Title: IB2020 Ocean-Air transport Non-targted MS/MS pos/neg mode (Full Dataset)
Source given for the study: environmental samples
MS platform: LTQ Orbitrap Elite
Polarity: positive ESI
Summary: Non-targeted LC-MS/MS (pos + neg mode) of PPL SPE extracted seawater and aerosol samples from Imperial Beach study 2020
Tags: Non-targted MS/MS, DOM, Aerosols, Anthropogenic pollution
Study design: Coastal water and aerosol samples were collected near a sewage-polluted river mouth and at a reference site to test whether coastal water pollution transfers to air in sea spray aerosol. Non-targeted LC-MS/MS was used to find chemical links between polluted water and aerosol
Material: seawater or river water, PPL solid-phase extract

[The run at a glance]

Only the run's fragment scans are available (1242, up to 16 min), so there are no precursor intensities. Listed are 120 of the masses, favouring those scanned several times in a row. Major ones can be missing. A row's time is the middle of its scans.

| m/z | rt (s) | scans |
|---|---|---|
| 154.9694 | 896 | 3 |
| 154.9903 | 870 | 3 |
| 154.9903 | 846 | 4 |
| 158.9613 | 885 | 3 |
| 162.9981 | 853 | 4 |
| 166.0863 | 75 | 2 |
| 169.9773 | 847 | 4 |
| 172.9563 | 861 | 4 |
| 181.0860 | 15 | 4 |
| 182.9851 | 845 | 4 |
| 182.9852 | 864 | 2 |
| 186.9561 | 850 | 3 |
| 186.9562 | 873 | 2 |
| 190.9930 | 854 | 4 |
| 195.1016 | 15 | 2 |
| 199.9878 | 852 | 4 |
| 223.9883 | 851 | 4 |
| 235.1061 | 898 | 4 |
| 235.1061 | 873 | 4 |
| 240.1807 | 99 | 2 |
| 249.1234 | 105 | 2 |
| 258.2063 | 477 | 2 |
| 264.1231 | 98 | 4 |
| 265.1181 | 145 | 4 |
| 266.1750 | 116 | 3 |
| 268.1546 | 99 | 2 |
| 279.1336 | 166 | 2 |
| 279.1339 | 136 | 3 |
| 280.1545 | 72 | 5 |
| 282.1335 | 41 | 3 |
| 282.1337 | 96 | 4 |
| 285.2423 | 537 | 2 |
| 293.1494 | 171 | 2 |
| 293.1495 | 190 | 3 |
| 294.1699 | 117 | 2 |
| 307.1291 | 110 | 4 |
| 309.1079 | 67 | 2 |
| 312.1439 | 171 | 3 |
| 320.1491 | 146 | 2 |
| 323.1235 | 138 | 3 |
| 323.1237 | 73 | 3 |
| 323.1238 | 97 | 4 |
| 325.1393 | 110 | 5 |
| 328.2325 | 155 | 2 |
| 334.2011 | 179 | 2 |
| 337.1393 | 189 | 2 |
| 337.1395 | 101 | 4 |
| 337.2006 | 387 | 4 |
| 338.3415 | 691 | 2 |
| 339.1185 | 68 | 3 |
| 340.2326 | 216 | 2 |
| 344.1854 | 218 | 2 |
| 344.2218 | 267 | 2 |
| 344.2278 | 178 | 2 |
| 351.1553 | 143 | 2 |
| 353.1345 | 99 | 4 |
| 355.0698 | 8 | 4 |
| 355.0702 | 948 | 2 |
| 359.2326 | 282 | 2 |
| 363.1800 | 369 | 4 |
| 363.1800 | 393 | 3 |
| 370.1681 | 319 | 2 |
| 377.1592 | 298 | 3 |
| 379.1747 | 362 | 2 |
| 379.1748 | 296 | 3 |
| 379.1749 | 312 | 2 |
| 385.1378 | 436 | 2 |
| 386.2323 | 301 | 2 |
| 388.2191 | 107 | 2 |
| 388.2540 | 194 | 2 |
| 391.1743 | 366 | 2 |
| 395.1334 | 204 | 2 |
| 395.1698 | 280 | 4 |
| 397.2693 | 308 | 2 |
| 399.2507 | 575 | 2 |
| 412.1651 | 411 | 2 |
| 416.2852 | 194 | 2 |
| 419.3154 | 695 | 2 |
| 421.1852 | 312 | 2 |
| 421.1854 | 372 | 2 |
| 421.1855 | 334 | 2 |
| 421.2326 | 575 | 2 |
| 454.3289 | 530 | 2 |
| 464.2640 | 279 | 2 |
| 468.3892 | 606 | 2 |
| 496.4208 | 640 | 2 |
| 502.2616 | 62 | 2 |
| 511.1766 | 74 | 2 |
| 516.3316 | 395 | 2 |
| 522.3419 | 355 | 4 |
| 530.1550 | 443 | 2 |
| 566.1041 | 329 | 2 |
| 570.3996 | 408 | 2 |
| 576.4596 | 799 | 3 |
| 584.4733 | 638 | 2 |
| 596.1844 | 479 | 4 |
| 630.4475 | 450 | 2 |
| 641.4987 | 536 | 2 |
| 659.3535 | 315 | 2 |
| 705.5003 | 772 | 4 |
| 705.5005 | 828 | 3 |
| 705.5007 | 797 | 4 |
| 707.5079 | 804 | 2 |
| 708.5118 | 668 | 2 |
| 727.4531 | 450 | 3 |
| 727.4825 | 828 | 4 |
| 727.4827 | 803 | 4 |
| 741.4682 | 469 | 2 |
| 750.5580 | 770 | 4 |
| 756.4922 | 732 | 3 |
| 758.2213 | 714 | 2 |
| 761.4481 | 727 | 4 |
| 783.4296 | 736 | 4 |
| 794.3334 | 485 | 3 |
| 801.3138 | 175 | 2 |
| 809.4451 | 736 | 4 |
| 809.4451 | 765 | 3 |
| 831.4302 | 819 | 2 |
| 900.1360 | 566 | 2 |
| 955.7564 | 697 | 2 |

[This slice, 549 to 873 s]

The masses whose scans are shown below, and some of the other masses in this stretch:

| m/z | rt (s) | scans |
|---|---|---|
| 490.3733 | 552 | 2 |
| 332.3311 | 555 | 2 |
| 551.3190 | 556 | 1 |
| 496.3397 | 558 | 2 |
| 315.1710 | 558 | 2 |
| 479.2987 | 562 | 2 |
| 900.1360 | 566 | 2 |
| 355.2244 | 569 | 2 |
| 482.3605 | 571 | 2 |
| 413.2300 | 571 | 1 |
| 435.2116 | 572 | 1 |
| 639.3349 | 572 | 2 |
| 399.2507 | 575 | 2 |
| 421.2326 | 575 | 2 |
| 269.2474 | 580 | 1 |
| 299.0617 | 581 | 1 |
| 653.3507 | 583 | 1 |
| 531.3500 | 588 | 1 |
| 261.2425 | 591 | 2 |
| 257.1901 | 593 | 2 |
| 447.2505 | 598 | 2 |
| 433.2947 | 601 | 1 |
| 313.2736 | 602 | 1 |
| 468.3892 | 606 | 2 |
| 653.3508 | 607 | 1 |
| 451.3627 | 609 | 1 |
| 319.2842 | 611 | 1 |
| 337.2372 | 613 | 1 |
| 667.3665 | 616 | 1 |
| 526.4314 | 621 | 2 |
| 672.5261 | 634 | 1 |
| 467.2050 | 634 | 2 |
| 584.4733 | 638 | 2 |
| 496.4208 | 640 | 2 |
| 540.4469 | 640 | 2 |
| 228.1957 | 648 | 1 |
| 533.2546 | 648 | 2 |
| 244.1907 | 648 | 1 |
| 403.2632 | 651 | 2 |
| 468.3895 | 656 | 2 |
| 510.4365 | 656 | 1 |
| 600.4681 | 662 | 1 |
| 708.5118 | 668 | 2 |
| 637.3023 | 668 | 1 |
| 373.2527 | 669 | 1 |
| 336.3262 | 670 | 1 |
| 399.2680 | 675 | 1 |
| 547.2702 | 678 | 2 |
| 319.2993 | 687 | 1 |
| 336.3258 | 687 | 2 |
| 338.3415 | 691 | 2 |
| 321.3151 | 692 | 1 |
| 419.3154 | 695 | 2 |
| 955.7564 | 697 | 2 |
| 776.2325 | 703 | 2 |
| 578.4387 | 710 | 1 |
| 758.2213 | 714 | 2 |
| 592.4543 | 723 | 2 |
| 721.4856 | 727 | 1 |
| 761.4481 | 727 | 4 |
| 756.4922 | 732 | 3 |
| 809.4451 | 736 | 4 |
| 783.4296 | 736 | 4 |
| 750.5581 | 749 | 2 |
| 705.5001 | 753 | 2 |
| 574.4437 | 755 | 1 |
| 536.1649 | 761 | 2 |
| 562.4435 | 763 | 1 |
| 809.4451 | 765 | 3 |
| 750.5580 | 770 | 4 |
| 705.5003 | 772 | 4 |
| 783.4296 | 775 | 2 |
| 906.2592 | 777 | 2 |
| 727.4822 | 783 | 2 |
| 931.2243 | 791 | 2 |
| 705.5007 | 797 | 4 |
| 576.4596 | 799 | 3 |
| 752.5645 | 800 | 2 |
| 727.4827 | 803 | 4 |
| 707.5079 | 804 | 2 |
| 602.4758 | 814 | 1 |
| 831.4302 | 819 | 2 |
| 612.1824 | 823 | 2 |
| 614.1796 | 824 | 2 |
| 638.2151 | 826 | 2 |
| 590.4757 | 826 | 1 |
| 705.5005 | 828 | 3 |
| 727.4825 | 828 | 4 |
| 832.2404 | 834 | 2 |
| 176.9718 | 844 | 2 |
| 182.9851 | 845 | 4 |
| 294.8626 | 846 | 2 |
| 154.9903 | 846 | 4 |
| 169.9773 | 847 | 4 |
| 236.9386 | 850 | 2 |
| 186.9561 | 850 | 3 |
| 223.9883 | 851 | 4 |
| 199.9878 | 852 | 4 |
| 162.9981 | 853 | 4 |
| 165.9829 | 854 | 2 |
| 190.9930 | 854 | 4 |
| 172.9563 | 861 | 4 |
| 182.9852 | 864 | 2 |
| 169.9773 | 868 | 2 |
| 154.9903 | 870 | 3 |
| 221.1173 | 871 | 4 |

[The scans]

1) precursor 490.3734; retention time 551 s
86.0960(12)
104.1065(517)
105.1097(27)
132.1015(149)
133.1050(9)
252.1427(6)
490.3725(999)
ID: [M+H]+ of C26H51NO7; probably LDGCC 16:0, CCCCCCCCCCCCCCCC(=O)OCC(O)COC(OCC[N+](C)(C)C)C(=O)[O-] or a near isomer.
Annotated peaks:
  104.1065 C5H14NO+
  132.1015 C6H14NO2+
  490.3725 precursor

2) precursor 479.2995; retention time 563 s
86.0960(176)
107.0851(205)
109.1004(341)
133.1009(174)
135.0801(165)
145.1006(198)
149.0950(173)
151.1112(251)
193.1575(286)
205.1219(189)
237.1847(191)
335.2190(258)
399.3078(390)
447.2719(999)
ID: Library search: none. Formula: undetermined. Precursor loses CH4O to 447.2719. Low-mass fragments fit 151.1112 C10H15O+, 145.1006 C11H13+, 135.0801 C9H11O+, 133.1009 C10H13+, 109.1004 C8H13+, 107.0851 C8H11+, 86.0960 C5H12N+. Often a marker: 86.0960 (leucine or isoleucine immonium); isomers are possible.

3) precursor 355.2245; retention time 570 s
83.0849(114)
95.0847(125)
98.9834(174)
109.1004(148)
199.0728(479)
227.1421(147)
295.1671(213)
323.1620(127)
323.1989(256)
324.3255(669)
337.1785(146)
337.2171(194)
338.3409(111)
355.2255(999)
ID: Ion formula probably C23H31O3+.

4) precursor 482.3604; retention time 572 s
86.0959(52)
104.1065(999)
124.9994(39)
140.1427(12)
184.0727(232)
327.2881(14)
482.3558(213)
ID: Likely the lipid LPC O-16:0 (C24H52NO6P, [M+H]+).
Annotated peaks:
  86.0959 C5H12N+
  104.1065 C5H14NO+
  184.0727 C5H15NO4P+
  482.3558 precursor

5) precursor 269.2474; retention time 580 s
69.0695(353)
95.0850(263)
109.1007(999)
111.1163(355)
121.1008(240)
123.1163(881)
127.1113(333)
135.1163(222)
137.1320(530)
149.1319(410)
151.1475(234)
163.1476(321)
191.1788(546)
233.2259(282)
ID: C17H33O2+; most likely C17H32O2 as [M+H]+. No structure assigned.
Structure candidates for C17H32O2 [M+H]+, most likely first:
  CC(O)CC1C(C)(O)CCC2C(C)(C)CCCC21C, p=0.16
  other, p=0.84
Annotated peaks:
  69.0695 C5H9+
  95.0850 C7H11+ (loss of C10H22O2)
  109.1007 C8H13+ (loss of C9H20O2)
  111.1163 C8H15+ (loss of C9H18O2)
  121.1008 C9H13+
  123.1163 C9H15+ (loss of C8H18O2)
  127.1113 C8H15O+ (loss of C9H18O)
  135.1163 C10H15+
  137.1320 C10H17+ (loss of C7H16O2)
  151.1475 C11H19+ (loss of C6H14O2)
  191.1788 C14H23+
  233.2259 C17H29+ (loss of 2 H2O)

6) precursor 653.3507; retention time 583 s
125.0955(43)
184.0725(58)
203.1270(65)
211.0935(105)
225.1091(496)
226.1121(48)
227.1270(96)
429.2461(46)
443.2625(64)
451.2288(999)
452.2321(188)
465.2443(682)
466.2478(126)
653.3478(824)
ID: C32H54NaO12+; most likely C32H54O12 as [M+Na]+. No structure assigned.
Annotated peaks:
  125.0955 C8H13O+
  203.1270 C10H19O4+
  211.0935 C9H16NaO4+
  225.1091 C10H18NaO4+
  227.1270 C12H19O4+
  429.2461 C22H37O8+
  443.2625 C23H39O8+
  451.2288 C22H36NaO8+
  465.2443 C23H38NaO8+ (loss of C9H16O4)
  653.3478 precursor

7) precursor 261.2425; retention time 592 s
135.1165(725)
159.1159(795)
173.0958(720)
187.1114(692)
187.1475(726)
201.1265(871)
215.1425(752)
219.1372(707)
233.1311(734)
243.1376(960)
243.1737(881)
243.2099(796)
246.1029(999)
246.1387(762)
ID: Ion formula C15H33O3+; adduct and structure open. This scan alone may not settle the call.

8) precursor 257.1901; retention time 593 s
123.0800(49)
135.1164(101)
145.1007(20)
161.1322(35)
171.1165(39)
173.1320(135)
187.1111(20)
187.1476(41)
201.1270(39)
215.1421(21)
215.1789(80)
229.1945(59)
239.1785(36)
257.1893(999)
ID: Ion formula C18H25O+; adduct and structure open.
Annotated peaks:
  123.0800 C8H11O+ (loss of C10H14)
  135.1164 C10H15+ (loss of C8H10O)
  145.1007 C11H13+ (loss of C7H12O)
  161.1322 C12H17+ (loss of C6H8O)
  171.1165 C13H15+ (loss of C5H10O)
  173.1320 C13H17+ (loss of C5H8O)
  187.1111 C13H15O+ (loss of C5H10)
  187.1476 C14H19+ (loss of C4H6O)
  201.1270 C14H17O+ (loss of C4H8)
  215.1421 C15H19O+ (loss of C3H6)
  215.1789 C16H23+ (loss of C2H2O)
  229.1945 C17H25+ (loss of CO)
  239.1785 C18H23+ (loss of H2O)
  257.1893 precursor

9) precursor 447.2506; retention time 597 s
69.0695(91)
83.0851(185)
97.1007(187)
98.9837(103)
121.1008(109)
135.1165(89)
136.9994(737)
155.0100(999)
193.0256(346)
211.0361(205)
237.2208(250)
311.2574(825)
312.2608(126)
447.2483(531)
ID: Ion formula probably C22H40O7P+.
Annotated peaks:
  69.0695 C5H9+
  83.0851 C6H11+
  97.1007 C7H13+
  98.9837 H4O4P+
  121.1008 C9H13+
  135.1165 C10H15+
  136.9994 C3H6O4P+
  155.0100 C3H8O5P+
  193.0256 C6H10O5P+
  211.0361 C6H12O6P+
  237.2208 C16H29O+
  311.2574 C19H35O3+ (loss of C3H5O4P)
  447.2483 precursor

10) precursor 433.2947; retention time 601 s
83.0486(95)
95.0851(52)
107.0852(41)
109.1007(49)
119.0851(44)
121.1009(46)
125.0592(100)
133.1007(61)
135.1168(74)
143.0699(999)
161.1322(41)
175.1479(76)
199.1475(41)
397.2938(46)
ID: Ion formula C26H41O5+; adduct and structure open.
Annotated peaks:
  83.0486 C5H7O+
  95.0851 C7H11+
  107.0852 C8H11+
  109.1007 C8H13+
  119.0851 C9H11+
  121.1009 C9H13+
  125.0592 C7H9O2+
  133.1007 C10H13+
  135.1168 C10H15+
  143.0699 C7H11O3+
  161.1322 C12H17+
  175.1479 C13H19+
  199.1475 C15H19+

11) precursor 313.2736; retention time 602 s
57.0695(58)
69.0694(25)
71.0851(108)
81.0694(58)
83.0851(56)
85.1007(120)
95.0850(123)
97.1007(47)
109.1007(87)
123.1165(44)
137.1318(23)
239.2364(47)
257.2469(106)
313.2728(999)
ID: Ion formula C19H37O3+; adduct and structure open. Class: Glycerolipids.
Annotated peaks:
  57.0695 C4H9+
  69.0694 C5H9+
  71.0851 C5H11+
  81.0694 C6H9+
  83.0851 C6H11+
  85.1007 C6H13+
  95.0850 C7H11+
  97.1007 C7H13+
  109.1007 C8H13+
  123.1165 C9H15+ (loss of C10H22O3)
  137.1318 C10H17+ (loss of C9H20O3)
  239.2364 C16H31O+ (loss of C3H6O2)
  257.2469 C16H33O2+ (loss of C3H4O)
  313.2728 precursor

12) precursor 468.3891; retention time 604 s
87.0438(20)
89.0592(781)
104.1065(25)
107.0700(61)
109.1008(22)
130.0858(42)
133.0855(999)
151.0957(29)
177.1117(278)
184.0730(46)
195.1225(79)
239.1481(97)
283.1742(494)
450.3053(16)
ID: C24H54NO7+; most likely C24H50O7 as [M+NH4]+. No structure assigned.
Structure candidates for C24H50O7 [M+NH4]+, most likely first:
  Hexaethylene glycol monododecyl ether, CCCCCCCCCCCCOCCOCCOCCOCCOCCOCCO, p=0.38
  CCCCCCCCCCC(C)OCCOCCOCCOCCOCCOCCO (in silico), p=0.05
  other, p=0.57
Annotated peaks:
  107.0700 C4H11O3+
  195.1225 C8H19O5+
  239.1481 C10H23O6+
  283.1742 C12H27O7+ (loss of C12H27N)

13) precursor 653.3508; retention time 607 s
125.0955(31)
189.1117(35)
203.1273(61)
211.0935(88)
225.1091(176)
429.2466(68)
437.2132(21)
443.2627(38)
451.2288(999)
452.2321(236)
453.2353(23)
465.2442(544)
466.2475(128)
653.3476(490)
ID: C32H54NaO12+; most likely C32H54O12 as [M+Na]+. No structure assigned.
Annotated peaks:
  203.1273 C10H19O4+
  211.0935 C9H16NaO4+
  225.1091 C10H18NaO4+
  429.2466 C22H37O8+
  451.2288 C22H36NaO8+
  465.2442 C23H38NaO8+ (loss of C9H16O4)
  653.3476 precursor

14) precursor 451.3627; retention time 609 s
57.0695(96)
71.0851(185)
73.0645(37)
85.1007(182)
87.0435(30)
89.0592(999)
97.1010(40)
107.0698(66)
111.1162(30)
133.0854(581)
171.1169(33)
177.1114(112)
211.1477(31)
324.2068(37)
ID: Elutes with scan 12, and together they fit one molecule, C24H50O7, as [M+NH4]+ there and [M+H]+ here. That would make the ion C24H51O7+.
Annotated peaks:
  57.0695 C4H9+
  71.0851 C5H11+
  85.1007 C6H13+
  107.0698 C4H11O3+

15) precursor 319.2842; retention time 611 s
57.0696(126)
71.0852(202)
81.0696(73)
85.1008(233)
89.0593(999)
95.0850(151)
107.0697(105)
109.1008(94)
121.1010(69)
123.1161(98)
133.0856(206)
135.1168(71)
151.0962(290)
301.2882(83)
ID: Formula C18H38O4, ion [M+H]+. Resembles Triethylene Glycol Monododecyl Ether (CCCCCCCCCCCCOCCOCCOCCO) but not peak for peak; possibly an isomer. Chain isomers are possible.
Annotated peaks:
  57.0696 C4H9+
  71.0852 C5H11+
  85.1008 C6H13+
  107.0697 C4H11O3+
  151.0962 C6H15O4+ (loss of C12H24)

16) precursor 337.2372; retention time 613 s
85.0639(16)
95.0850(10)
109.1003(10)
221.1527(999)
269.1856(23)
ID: C20H33O4+; most likely C20H32O4 as [M+H]+. No structure assigned.
Annotated peaks:
  221.1527 C14H21O2+ (loss of C6H12O2)

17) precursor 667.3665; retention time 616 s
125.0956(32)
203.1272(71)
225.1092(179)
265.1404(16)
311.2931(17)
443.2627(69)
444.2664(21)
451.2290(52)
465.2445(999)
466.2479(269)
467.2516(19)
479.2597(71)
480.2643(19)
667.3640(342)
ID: C33H56NaO12+; most likely C33H56O12 as [M+Na]+. No structure assigned.
Structure candidates for C33H56O12 [M+Na]+, most likely first:
  COC(=O)CCCCCCCC(=O)OCC(COC(=O)CCCCCCCC(=O)OC)OC(=O)CCCCCCCC(=O)OC (in silico), p=0.20
  other, p=0.80
Annotated peaks:
  203.1272 C10H19O4+
  225.1092 C10H18NaO4+
  443.2627 C23H39O8+
  451.2290 C22H36NaO8+
  465.2445 C23H38NaO8+
  479.2597 C24H40NaO8+ (loss of C9H16O4)
  667.3640 precursor

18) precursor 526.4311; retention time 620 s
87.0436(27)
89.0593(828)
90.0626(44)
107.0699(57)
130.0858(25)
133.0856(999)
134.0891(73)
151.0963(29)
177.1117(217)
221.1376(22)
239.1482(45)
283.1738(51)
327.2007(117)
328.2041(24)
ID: C27H60NO8+; most likely C27H56O8 as [M+NH4]+. No structure assigned.
Structure candidates for C27H56O8 [M+NH4]+, most likely first:
  CCCCCCCCCCCCCOCCOCCOCCOCCOCCOCCOCCO, p=0.19
  CCCCCCCCCCCC(C)OCCOCCOCCOCCOCCOCCOCCO (in silico), p=0.10
  other, p=0.71
Annotated peaks:
  107.0699 C4H11O3+
  239.1482 C10H23O6+
  283.1738 C12H27O7+
  327.2007 C14H31O8+ (loss of C13H29N)

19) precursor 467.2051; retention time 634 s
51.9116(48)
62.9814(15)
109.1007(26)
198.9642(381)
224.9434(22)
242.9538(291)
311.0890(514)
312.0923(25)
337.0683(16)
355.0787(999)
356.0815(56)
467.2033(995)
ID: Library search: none. Ranked ion formulas (unconfirmed): C21H32N4O6P+, score 0.10.

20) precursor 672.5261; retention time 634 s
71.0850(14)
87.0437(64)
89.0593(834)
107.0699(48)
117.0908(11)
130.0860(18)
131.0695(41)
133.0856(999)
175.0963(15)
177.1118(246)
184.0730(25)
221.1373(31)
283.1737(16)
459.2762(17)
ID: C34H74NO11+; most likely C34H70O11 as [M+NH4]+. No structure assigned.
Structure candidates for C34H70O11 [M+NH4]+, most likely first:
  CCCCCCCCCCCCCCOCCOCCOCCOCCOCCOCCOCCOCCOCCOCCO, p=0.28
  CCCCCCCCCCCCC(C)OCCOCCOCCOCCOCCOCCOCCOCCOCCOCCO (in silico), p=0.05
  other, p=0.67
Annotated peaks:
  87.0437 C4H7O2+
  89.0593 C4H9O2+
  107.0699 C4H11O3+
  131.0695 C6H11O3+
  133.0856 C6H13O3+
  177.1118 C8H17O4+

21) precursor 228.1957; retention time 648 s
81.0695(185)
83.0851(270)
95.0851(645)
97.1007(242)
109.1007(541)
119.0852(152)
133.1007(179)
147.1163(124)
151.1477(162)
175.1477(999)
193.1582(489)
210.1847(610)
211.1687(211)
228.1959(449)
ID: Ion formula C13H26NO2+; adduct and structure open.
Annotated peaks:
  81.0695 C6H9+ (loss of C7H17NO2)
  83.0851 C6H11+ (loss of C7H15NO2)
  95.0851 C7H11+ (loss of C6H15NO2)
  97.1007 C7H13+ (loss of C6H13NO2)
  109.1007 C8H13+ (loss of C5H13NO2)
  119.0852 C9H11+
  133.1007 C10H13+
  147.1163 C11H15+
  151.1477 C11H19+ (loss of C2H7NO2)
  175.1477 C13H19+ (loss of 2 H2O + NH3)
  193.1582 C13H21O+ (loss of H2O + NH3)
  210.1847 C13H24NO+ (loss of H2O)
  211.1687 C13H23O2+ (loss of NH3)
  228.1959 precursor

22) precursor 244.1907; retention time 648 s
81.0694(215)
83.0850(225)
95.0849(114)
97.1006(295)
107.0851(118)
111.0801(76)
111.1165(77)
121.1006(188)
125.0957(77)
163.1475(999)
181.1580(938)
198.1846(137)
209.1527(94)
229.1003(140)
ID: Ion formula C13H26NO3+; adduct and structure open.
Annotated peaks:
  81.0694 C6H9+ (loss of C7H17NO3)
  83.0850 C6H11+ (loss of C7H15NO3)
  95.0849 C7H11+ (loss of C6H15NO3)
  97.1006 C7H13+ (loss of C6H13NO3)
  107.0851 C8H11+
  111.0801 C7H11O+ (loss of C6H15NO2)
  111.1165 C8H15+ (loss of C5H11NO3)
  121.1006 C9H13+
  125.0957 C8H13O+ (loss of C5H13NO2)
  163.1475 C12H19+
  181.1580 C12H21O+ (loss of CH5NO2)
  198.1846 C12H24NO+ (loss of CH2O2)
  209.1527 C13H21O2+ (loss of H2O + NH3)

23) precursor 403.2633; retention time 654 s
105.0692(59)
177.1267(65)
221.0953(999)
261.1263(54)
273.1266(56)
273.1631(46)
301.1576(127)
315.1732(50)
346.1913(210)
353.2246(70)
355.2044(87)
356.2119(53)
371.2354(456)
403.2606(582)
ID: Ion formula probably C28H35O2+.
Annotated peaks:
  105.0692 C8H9+
  177.1267 C12H17O+
  221.0953 C16H13O+ (loss of C12H22O)
  261.1263 C19H17O+ (loss of C9H18O)
  273.1266 C20H17O+ (loss of C8H18O)
  273.1631 C21H21+ (loss of C7H14O2)
  301.1576 C22H21O+ (loss of C6H14O)
  315.1732 C23H23O+ (loss of C5H12O)
  346.1913 C24H26O2+•
  353.2246 C27H29+
  355.2044 C26H27O+
  371.2354 C27H31O+ (loss of CH4O)
  403.2606 precursor

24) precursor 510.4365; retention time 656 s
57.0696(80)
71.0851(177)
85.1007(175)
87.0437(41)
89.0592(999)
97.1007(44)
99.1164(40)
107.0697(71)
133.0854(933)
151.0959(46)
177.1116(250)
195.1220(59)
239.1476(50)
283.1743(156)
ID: C27H60NO7+; most likely C27H56O7 as [M+NH4]+. No structure assigned.
Structure candidates for C27H56O7 [M+NH4]+, most likely first:
  CCCCCCCCCCCCCCCOCCOCCOCCOCCOCCOCCO, p=0.50
  other, p=0.50
Annotated peaks:
  57.0696 C4H9+
  71.0851 C5H11+
  85.1007 C6H13+
  87.0437 C4H7O2+
  97.1007 C7H13+
  99.1164 C7H15+
  107.0697 C4H11O3+
  151.0959 C6H15O4+
  195.1220 C8H19O5+
  239.1476 C10H23O6+
  283.1743 C12H27O7+

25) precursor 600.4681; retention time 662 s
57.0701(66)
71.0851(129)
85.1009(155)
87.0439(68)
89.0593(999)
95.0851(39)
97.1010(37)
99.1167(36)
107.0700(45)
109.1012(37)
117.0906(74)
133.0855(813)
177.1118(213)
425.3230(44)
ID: Polidocanol, C30H62O10, [M+NH4]+, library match (level 2). SMILES CCCCCCCCCCCCOCCOCCOCCOCCOCCOCCOCCOCCOCCO Chain, branch and double-bond positions are not determined.
Annotated peaks:
  57.0701 C4H9+
  71.0851 C5H11+
  85.1009 C6H13+
  87.0439 C4H7O2+
  89.0593 C4H9O2+
  97.1010 C7H13+
  99.1167 C7H15+
  107.0700 C4H11O3+
  117.0906 C6H13O2+
  133.0855 C6H13O3+
  177.1118 C8H17O4+

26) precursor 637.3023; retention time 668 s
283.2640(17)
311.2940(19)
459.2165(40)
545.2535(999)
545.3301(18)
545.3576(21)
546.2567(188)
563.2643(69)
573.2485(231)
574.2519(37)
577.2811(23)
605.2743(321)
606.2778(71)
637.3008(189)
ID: C37H41N4O6+; most likely C37H40N4O6 as [M+H]+. No structure assigned.
Structure candidates for C37H40N4O6 [M+H]+, most likely first:
  C=Cc1c(C)c2cc3[nH]c(cc4nc(c(CC(=O)OC)c5nc(cc1[nH]2)C(C)=C5C(=O)OC)C(CCC(=O)OC)C4C)c(C)c3C=C, p=0.33
  C=Cc1cc2cc3[nH]c(cc4nc(cc5nc(cc1[nH]2)C(C)=C5CCC(=O)OC)C(CCC(=O)OC)=C4C)c(C)c3CCC(=O)OC, p=0.03
  other, p=0.64
Annotated peaks:
  459.2165 C30H27N4O+ (loss of C7H14O5)
  545.2535 C34H33N4O3+ (loss of C3H8O3)
  573.2485 C35H33N4O4+
  605.2743 C36H37N4O5+ (loss of CH4O)
  637.3008 precursor

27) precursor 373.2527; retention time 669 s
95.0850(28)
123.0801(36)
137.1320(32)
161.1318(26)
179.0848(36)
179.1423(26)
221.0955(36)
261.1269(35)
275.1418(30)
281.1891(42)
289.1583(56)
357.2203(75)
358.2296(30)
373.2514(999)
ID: Level 4: C27H33O+.
Annotated peaks:
  95.0850 C7H11+
  123.0801 C8H11O+
  137.1320 C10H17+
  161.1318 C12H17+
  179.0848 C14H11+ (loss of C13H22O)
  179.1423 C12H19O+ (loss of C15H14)
  221.0955 C16H13O+ (loss of C11H20)
  261.1269 C19H17O+ (loss of C8H16)
  275.1418 C20H19O+ (loss of C7H14)
  281.1891 C20H25O+ (loss of C7H8)
  289.1583 C21H21O+ (loss of C6H12)
  357.2203 C26H29O+ (loss of CH4)
  373.2514 precursor

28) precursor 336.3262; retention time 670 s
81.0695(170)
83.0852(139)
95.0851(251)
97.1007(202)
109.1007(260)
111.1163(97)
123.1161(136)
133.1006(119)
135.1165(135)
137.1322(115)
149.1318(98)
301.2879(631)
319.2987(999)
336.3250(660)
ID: Ion formula C22H42NO+; adduct and structure open.
Annotated peaks:
  81.0695 C6H9+
  83.0852 C6H11+
  95.0851 C7H11+
  97.1007 C7H13+
  109.1007 C8H13+
  111.1163 C8H15+
  123.1161 C9H15+
  133.1006 C10H13+
  135.1165 C10H15+
  137.1322 C10H17+ (loss of C12H25NO)
  149.1318 C11H17+ (loss of C11H25NO)
  301.2879 C22H37+ (loss of H2O + NH3)
  319.2987 C22H39O+ (loss of NH3)
  336.3250 precursor

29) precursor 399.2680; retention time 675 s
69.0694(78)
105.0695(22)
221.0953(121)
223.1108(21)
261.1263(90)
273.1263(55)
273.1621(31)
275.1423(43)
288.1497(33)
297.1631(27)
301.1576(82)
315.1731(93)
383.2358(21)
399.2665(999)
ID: The ion is best explained as C29H35O+.
Annotated peaks:
  69.0694 C5H9+
  105.0695 C8H9+
  221.0953 C16H13O+ (loss of C13H22)
  223.1108 C16H15O+ (loss of C13H20)
  261.1263 C19H17O+ (loss of C10H18)
  273.1263 C20H17O+ (loss of C9H18)
  273.1621 C21H21+ (loss of C8H14O)
  275.1423 C20H19O+ (loss of C9H16)
  288.1497 C21H20O+•
  297.1631 C23H21+ (loss of C6H14O)
  301.1576 C22H21O+ (loss of C7H14)
  315.1731 C23H23O+ (loss of C6H12)
  383.2358 C28H31O+ (loss of CH4)
  399.2665 precursor

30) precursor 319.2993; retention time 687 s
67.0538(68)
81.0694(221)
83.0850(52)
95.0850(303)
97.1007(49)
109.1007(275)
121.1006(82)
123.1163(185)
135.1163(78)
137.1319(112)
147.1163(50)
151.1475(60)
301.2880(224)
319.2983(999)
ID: Ion formula C22H39O+; adduct and structure open. Class: Fatty Acyls.
Annotated peaks:
  67.0538 C5H7+
  81.0694 C6H9+
  83.0850 C6H11+
  95.0850 C7H11+
  97.1007 C7H13+
  109.1007 C8H13+
  121.1006 C9H13+ (loss of C13H26O)
  123.1163 C9H15+ (loss of C13H24O)
  135.1163 C10H15+ (loss of C12H24O)
  137.1319 C10H17+ (loss of C12H22O)
  147.1163 C11H15+ (loss of C11H24O)
  151.1475 C11H19+ (loss of C11H20O)
  301.2880 C22H37+ (loss of H2O)
  319.2983 precursor

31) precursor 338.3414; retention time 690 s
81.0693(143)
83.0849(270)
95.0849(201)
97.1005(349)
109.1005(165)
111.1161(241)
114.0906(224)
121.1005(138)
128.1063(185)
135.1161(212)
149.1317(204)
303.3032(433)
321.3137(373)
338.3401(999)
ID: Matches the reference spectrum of FA 22:1 amide: C22H43NO, ion [M+H]+. Double-bond position and branching are not determined.
Annotated peaks:
  81.0693 C6H9+
  83.0849 C6H11+
  95.0849 C7H11+
  97.1005 C7H13+
  109.1005 C8H13+
  111.1161 C8H15+
  114.0906 C6H12NO+
  121.1005 C9H13+
  128.1063 C7H14NO+
  135.1161 C10H15+
  149.1317 C11H17+
  303.3032 C22H39+ (loss of H2O + NH3)
  321.3137 C22H41O+ (loss of NH3)
  338.3401 precursor

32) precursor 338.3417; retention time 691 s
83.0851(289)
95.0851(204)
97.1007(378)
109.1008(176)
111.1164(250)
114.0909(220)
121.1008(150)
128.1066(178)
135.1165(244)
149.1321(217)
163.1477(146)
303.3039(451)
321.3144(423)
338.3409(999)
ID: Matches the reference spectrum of FA 22:1 amide: C22H43NO, ion [M+H]+.
Annotated peaks:
  83.0851 C6H11+
  95.0851 C7H11+
  97.1007 C7H13+
  109.1008 C8H13+
  111.1164 C8H15+
  114.0909 C6H12NO+
  121.1008 C9H13+
  128.1066 C7H14NO+
  135.1165 C10H15+
  149.1321 C11H17+
  163.1477 C12H19+
  303.3039 C22H39+ (loss of H2O + NH3)
  321.3144 C22H41O+ (loss of NH3)
  338.3409 precursor

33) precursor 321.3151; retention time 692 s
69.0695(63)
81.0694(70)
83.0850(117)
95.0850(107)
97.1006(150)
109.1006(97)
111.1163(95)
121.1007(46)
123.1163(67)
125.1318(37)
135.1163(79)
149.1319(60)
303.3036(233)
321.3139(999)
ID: Elutes with scan 31, and together they fit one molecule, C22H43NO, as [M+H]+ there and [M+H-NH3]+ here. So this ion is probably C22H41O+.
Annotated peaks:
  69.0695 C5H9+
  81.0694 C6H9+
  83.0850 C6H11+
  95.0850 C7H11+
  97.1006 C7H13+
  109.1006 C8H13+
  111.1163 C8H15+
  121.1007 C9H13+
  123.1163 C9H15+ (loss of C13H26O)
  125.1318 C9H17+ (loss of C13H24O)
  135.1163 C10H15+ (loss of C12H26O)
  149.1319 C11H17+ (loss of C11H24O)
  303.3036 C22H39+ (loss of H2O)
  321.3139 precursor

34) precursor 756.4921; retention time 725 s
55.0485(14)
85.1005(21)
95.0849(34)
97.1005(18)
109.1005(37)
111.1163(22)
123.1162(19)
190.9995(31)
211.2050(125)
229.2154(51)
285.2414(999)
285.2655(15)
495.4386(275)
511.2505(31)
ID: SQDG 14:0_14:0, C37H70O12S, [M+NH4]+; sulfoquinovosyldiacylglycerol by its class-specific fragments.
Annotated peaks:
  211.2050 C14H27O+
  229.2154 C14H29O2+
  285.2414 C17H33O3+
  495.4386 C31H59O4+

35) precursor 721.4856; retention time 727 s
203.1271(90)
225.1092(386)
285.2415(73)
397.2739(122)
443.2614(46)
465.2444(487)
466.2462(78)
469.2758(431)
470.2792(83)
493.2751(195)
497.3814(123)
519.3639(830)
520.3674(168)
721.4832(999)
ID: C39H70NaO10+; most likely C39H70O10 as [M+Na]+. No structure assigned.
Structure candidates for C39H70O10 [M+Na]+, most likely first:
  CCCCCCCCCCCCCCCC(=O)OCC(COC(=O)CCCCCCCC(=O)OC)OC(=O)CCCCCCCC(=O)OC (in silico), p=0.16
  CCCCCCCCCCCCCCCC(=O)OC(COC(=O)CCCCCCCC(=O)OC)COC(=O)CCCCCCCC(=O)OC (in silico), p=0.05
  other, p=0.79
Annotated peaks:
  203.1271 C10H19O4+
  225.1092 C10H18NaO4+
  285.2415 C17H33O3+
  443.2614 C23H39O8+
  465.2444 C23H38NaO8+
  469.2758 C23H42NaO8+
  493.2751 C25H42NaO8+
  497.3814 C29H53O6+
  519.3639 C29H52NaO6+
  721.4832 precursor

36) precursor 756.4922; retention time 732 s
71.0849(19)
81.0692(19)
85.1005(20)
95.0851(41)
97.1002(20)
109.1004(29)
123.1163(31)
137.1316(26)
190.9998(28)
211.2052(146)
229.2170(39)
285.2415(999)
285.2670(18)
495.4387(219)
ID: Level 3: SQDG 14:0_14:0 | C37H70O12S | [M+NH4]+.
Annotated peaks:
  95.0851 C7H11+
  211.2052 C14H27O+
  285.2415 C17H33O3+
  495.4387 C31H59O4+

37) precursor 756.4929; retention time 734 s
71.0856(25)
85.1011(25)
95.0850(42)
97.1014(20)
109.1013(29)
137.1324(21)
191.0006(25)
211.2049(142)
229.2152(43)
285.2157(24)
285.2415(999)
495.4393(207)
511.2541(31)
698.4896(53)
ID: Fragments are those of a sulfoquinovosyldiacylglycerol. Mass fits SQDG 14:0_14:0, C37H70O12S, as [M+NH4]+. The spectrum gives chain length, not branching or attachment site.
Annotated peaks:
  95.0850 C7H11+
  211.2049 C14H27O+
  229.2152 C14H29O2+
  285.2415 C17H33O3+
  495.4393 C31H59O4+

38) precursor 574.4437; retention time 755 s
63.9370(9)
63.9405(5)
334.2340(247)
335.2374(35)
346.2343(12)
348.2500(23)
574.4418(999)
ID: C33H61NNaO5+; most likely C33H61NO5 as [M+Na]+. No structure assigned.
Structure candidates for C33H61NO5 [M+Na]+, most likely first:
  CC(C)CCCCCCCC=CCCC(=O)OC(CCCCCCCCCCC(C)C)CC(=O)NCC(=O)O, p=0.24
  2-[8-[(Z)-pentadec-9-enoyl]oxyhexadecanoylamino]acetic acid, CCCCCC=CCCCCCCCC(=O)OC(CCCCCCCC)CCCCCCC(=O)NCC(=O)O, p=0.13
  other, p=0.63
Annotated peaks:
  334.2340 C18H33NNaO3+
  346.2343 C19H33NNaO3+
  348.2500 C19H35NNaO3+
  574.4418 precursor

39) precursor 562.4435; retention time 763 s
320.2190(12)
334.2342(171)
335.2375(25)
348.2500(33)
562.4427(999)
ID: C32H61NNaO5+; most likely C32H61NO5 as [M+Na]+. No structure assigned.
Structure candidates for C32H61NO5 [M+Na]+, most likely first:
  2-(8-tetradecanoyloxyhexadecanoylamino)acetic acid, CCCCCCCCCCCCCC(=O)OC(CCCCCCCC)CCCCCCC(=O)NCC(=O)O, p=0.14
  CC(C)CCCCCCCCCCC(=O)OC(CCCCCCCCCCC(C)C)CC(=O)NCC(=O)O, p=0.07
  CCCCCCCCCCCCCC(=O)OC(CCCCCCCCCCCCC)CC(=O)NCC(=O)O (in silico), p=0.06
  other, p=0.73
Annotated peaks:
  320.2190 C17H31NNaO3+
  334.2342 C18H33NNaO3+
  348.2500 C19H35NNaO3+
  562.4427 precursor

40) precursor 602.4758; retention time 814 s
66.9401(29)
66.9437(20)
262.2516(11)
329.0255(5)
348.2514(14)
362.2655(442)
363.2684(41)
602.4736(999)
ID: C35H65NNaO5+; most likely C35H65NO5 as [M+Na]+. No structure assigned.
Structure candidates for C35H65NO5 [M+Na]+, most likely first:
  COC(=O)CNC(=O)CC(CCCCCCCCCCCC(C)C)OC(=O)CCC=CCCCCCCCC(C)C, p=0.13
  2-[9-[(Z)-pentadec-9-enoyl]oxyoctadecanoylamino]acetic acid, CCCCCC=CCCCCCCCC(=O)OC(CCCCCCCCC)CCCCCCCC(=O)NCC(=O)O, p=0.12
  CC(C)CCCCCCCC=CCCC(=O)OC(CCCCCCCCCCCCC(C)C)CC(=O)NCC(=O)O (in silico), p=0.07
  other, p=0.68
Annotated peaks:
  362.2655 C20H37NNaO3+
  602.4736 precursor

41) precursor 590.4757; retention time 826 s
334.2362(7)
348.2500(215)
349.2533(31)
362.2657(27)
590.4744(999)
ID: C34H65NNaO5+; most likely C34H65NO5 as [M+Na]+. No structure assigned.
Annotated peaks:
  348.2500 C19H35NNaO3+
  362.2657 C20H37NNaO3+
  590.4744 precursor

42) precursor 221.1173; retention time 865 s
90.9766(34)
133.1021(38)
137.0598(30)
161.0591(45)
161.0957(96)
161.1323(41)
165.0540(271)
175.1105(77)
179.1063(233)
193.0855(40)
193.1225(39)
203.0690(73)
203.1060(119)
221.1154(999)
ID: Ion formula C13H17O3+; adduct and structure open.
Annotated peaks:
  137.0598 C8H9O2+ (loss of C5H8O)
  161.0591 C10H9O2+ (loss of C3H8O)
  161.0957 C11H13O+ (loss of C2H4O2)
  165.0540 C9H9O3+ (loss of C4H8)
  175.1105 C12H15O+ (loss of CH2O2)
  179.1063 C11H15O2+ (loss of C2H2O)
  193.0855 C11H13O3+ (loss of C2H4)
  193.1225 C12H17O2+ (loss of CO)
  203.1060 C13H15O2+ (loss of H2O)
  221.1154 precursor

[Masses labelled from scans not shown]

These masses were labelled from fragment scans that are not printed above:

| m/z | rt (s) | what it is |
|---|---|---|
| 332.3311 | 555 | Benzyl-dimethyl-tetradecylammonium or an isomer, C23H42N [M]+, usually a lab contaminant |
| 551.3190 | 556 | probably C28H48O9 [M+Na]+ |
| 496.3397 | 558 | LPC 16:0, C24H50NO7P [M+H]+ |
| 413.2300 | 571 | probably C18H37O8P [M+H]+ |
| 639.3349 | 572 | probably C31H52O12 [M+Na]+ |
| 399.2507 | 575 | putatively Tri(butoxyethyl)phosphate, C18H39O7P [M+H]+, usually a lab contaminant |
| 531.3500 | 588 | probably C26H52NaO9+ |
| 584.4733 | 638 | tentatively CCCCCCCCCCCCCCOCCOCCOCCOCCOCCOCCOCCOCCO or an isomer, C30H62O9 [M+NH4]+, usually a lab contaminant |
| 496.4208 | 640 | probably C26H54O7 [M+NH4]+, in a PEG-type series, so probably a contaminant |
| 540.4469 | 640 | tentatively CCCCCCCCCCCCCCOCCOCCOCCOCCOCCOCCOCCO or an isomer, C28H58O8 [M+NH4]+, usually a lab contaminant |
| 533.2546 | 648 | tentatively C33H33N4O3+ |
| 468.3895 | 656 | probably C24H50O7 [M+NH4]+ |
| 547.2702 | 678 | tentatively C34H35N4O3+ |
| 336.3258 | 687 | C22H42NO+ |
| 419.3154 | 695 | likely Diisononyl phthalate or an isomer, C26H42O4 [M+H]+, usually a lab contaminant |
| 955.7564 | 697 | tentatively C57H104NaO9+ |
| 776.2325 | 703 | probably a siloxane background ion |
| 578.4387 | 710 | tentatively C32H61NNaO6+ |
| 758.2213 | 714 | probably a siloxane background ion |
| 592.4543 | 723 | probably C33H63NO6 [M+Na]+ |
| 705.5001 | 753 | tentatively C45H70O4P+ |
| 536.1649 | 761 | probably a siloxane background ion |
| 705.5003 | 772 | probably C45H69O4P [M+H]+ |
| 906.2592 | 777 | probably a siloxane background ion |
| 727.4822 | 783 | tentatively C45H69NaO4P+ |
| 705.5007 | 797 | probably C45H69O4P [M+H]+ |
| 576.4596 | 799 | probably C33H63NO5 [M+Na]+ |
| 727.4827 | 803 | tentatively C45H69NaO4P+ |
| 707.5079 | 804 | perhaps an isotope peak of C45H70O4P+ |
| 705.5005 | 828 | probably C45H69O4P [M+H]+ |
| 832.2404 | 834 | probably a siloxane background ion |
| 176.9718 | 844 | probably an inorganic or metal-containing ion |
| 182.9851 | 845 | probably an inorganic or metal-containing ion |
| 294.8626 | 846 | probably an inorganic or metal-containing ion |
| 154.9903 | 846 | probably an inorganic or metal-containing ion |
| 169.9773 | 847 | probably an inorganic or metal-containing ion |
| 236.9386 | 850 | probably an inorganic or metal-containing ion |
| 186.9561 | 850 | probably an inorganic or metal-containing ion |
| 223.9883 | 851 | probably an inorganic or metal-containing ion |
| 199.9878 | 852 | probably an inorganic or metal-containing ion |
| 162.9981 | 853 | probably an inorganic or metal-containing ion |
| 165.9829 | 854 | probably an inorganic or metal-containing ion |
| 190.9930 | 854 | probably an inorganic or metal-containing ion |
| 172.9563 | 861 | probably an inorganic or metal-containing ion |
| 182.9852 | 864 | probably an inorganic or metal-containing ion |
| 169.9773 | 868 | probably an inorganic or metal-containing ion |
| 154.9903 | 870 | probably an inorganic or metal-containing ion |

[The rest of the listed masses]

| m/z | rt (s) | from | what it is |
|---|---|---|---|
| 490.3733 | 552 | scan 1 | likely LDGCC 16:0 or an isomer, C26H51NO7 [M+H]+ |
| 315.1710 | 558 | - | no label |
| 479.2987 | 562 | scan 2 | no label |
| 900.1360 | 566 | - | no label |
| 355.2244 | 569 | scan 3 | tentatively C23H31O3+ |
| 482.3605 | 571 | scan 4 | likely LPC O-16:0, C24H52NO6P [M+H]+ |
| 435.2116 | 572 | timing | probably [M+Na]+ of the molecule that gives 413.2300 (C18H37O8P) |
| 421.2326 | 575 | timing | probably [M+Na]+ of the molecule that gives 399.2507 (putatively Tri(butoxyethyl)phosphate), usually a lab contaminant |
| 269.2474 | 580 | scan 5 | probably C17H32O2 [M+H]+ |
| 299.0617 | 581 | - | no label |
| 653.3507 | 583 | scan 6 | probably C32H54O12 [M+Na]+ |
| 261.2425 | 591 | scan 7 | probably C15H33O3+ |
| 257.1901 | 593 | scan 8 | C18H25O+ |
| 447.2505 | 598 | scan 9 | tentatively C22H40O7P+ |
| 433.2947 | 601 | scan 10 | C26H41O5+ |
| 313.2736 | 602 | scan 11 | C19H37O3+ |
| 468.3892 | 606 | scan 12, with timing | probably [M+NH4]+ of the molecule that gives 451.3627 (C24H50O7) |
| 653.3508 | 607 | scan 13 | probably C32H54O12 [M+Na]+ |
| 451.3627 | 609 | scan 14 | probably C24H50O7 [M+H]+ |
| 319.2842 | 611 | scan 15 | tentatively Triethylene Glycol Monododecyl Ether or an isomer, C18H38O4 [M+H]+, usually a lab contaminant |
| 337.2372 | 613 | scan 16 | probably C20H32O4 [M+H]+ |
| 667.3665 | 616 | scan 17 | probably C33H56O12 [M+Na]+ |
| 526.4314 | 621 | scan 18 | probably C27H56O8 [M+NH4]+ |
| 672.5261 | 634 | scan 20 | probably C34H70O11 [M+NH4]+, in a PEG-type series, so probably a contaminant |
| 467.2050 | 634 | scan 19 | no label |
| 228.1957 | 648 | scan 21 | C13H26NO2+ |
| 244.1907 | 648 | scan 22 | C13H26NO3+ |
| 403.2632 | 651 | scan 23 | tentatively C28H35O2+ |
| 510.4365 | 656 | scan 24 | probably C27H56O7 [M+NH4]+ |
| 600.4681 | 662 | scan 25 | putatively Polidocanol or an isomer, C30H62O10 [M+NH4]+, usually a lab contaminant |
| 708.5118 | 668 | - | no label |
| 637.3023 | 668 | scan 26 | probably C37H40N4O6 [M+H]+ |
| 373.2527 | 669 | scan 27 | C27H33O+ |
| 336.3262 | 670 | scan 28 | C22H42NO+ |
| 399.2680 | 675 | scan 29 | C29H35O+ |
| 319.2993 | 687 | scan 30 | C22H39O+ |
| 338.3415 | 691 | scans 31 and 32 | putatively FA 22:1 amide, C22H43NO [M+H]+, usually a lab contaminant |
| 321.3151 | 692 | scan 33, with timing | probably [M+H-NH3]+ of the molecule that gives 338.3415 (putatively FA 22:1 amide), usually a lab contaminant |
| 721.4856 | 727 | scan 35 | probably C39H70O10 [M+Na]+ |
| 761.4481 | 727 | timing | probably [M+Na]+ of the molecule that gives 756.4922 (SQDG 14:0_14:0) |
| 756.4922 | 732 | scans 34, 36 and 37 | SQDG 14:0_14:0, C37H70O12S [M+NH4]+ |
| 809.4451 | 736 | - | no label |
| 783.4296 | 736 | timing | probably [M+2Na-H]+ of the molecule that gives 756.4922 (SQDG 14:0_14:0) |
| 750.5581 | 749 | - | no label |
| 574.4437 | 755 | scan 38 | probably C33H61NO5 [M+Na]+ |
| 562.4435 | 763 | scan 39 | probably C32H61NO5 [M+Na]+ |
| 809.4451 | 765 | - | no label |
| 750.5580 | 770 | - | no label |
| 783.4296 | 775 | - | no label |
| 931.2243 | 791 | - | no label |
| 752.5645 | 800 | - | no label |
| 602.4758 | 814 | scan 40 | probably C35H65NO5 [M+Na]+ |
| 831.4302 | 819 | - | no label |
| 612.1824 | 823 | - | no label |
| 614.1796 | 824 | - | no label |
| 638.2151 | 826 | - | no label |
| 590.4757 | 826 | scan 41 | probably C34H65NO5 [M+Na]+ |
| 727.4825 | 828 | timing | probably [M+Na]+ of the molecule that gives 705.5005 (C45H69O4P) |
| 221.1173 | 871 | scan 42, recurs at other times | C13H17O3+ (perhaps background, or a peak's tail) |

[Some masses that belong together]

- At 571 s, 2 masses probably come from one molecule, C18H37O8P: 413.2300 [M+H]+ and 435.2116 [M+Na]+.
- At 575 s, 2 masses probably come from one molecule, putatively Tri(butoxyethyl)phosphate (C18H39O7P), usually a lab contaminant: 399.2507 [M+H]+ and 421.2326 [M+Na]+.
- At 609 s, 2 masses probably come from one molecule, C24H50O7: 451.3627 [M+H]+ and 468.3892 [M+NH4]+.
- At 691 s, 2 masses probably come from one molecule, putatively FA 22:1 amide (C22H43NO), usually a lab contaminant: 338.3415 [M+H]+ and 321.3151 [M+H-NH3]+.
- At 732 s, 3 masses probably come from one molecule, SQDG 14:0_14:0 (C37H70O12S): 756.4922 [M+NH4]+, 761.4481 [M+Na]+ and 783.4296 [M+2Na-H]+.
- At 828 s, 2 masses probably come from one molecule, C45H69O4P: 705.5005 [M+H]+ and 727.4825 [M+Na]+.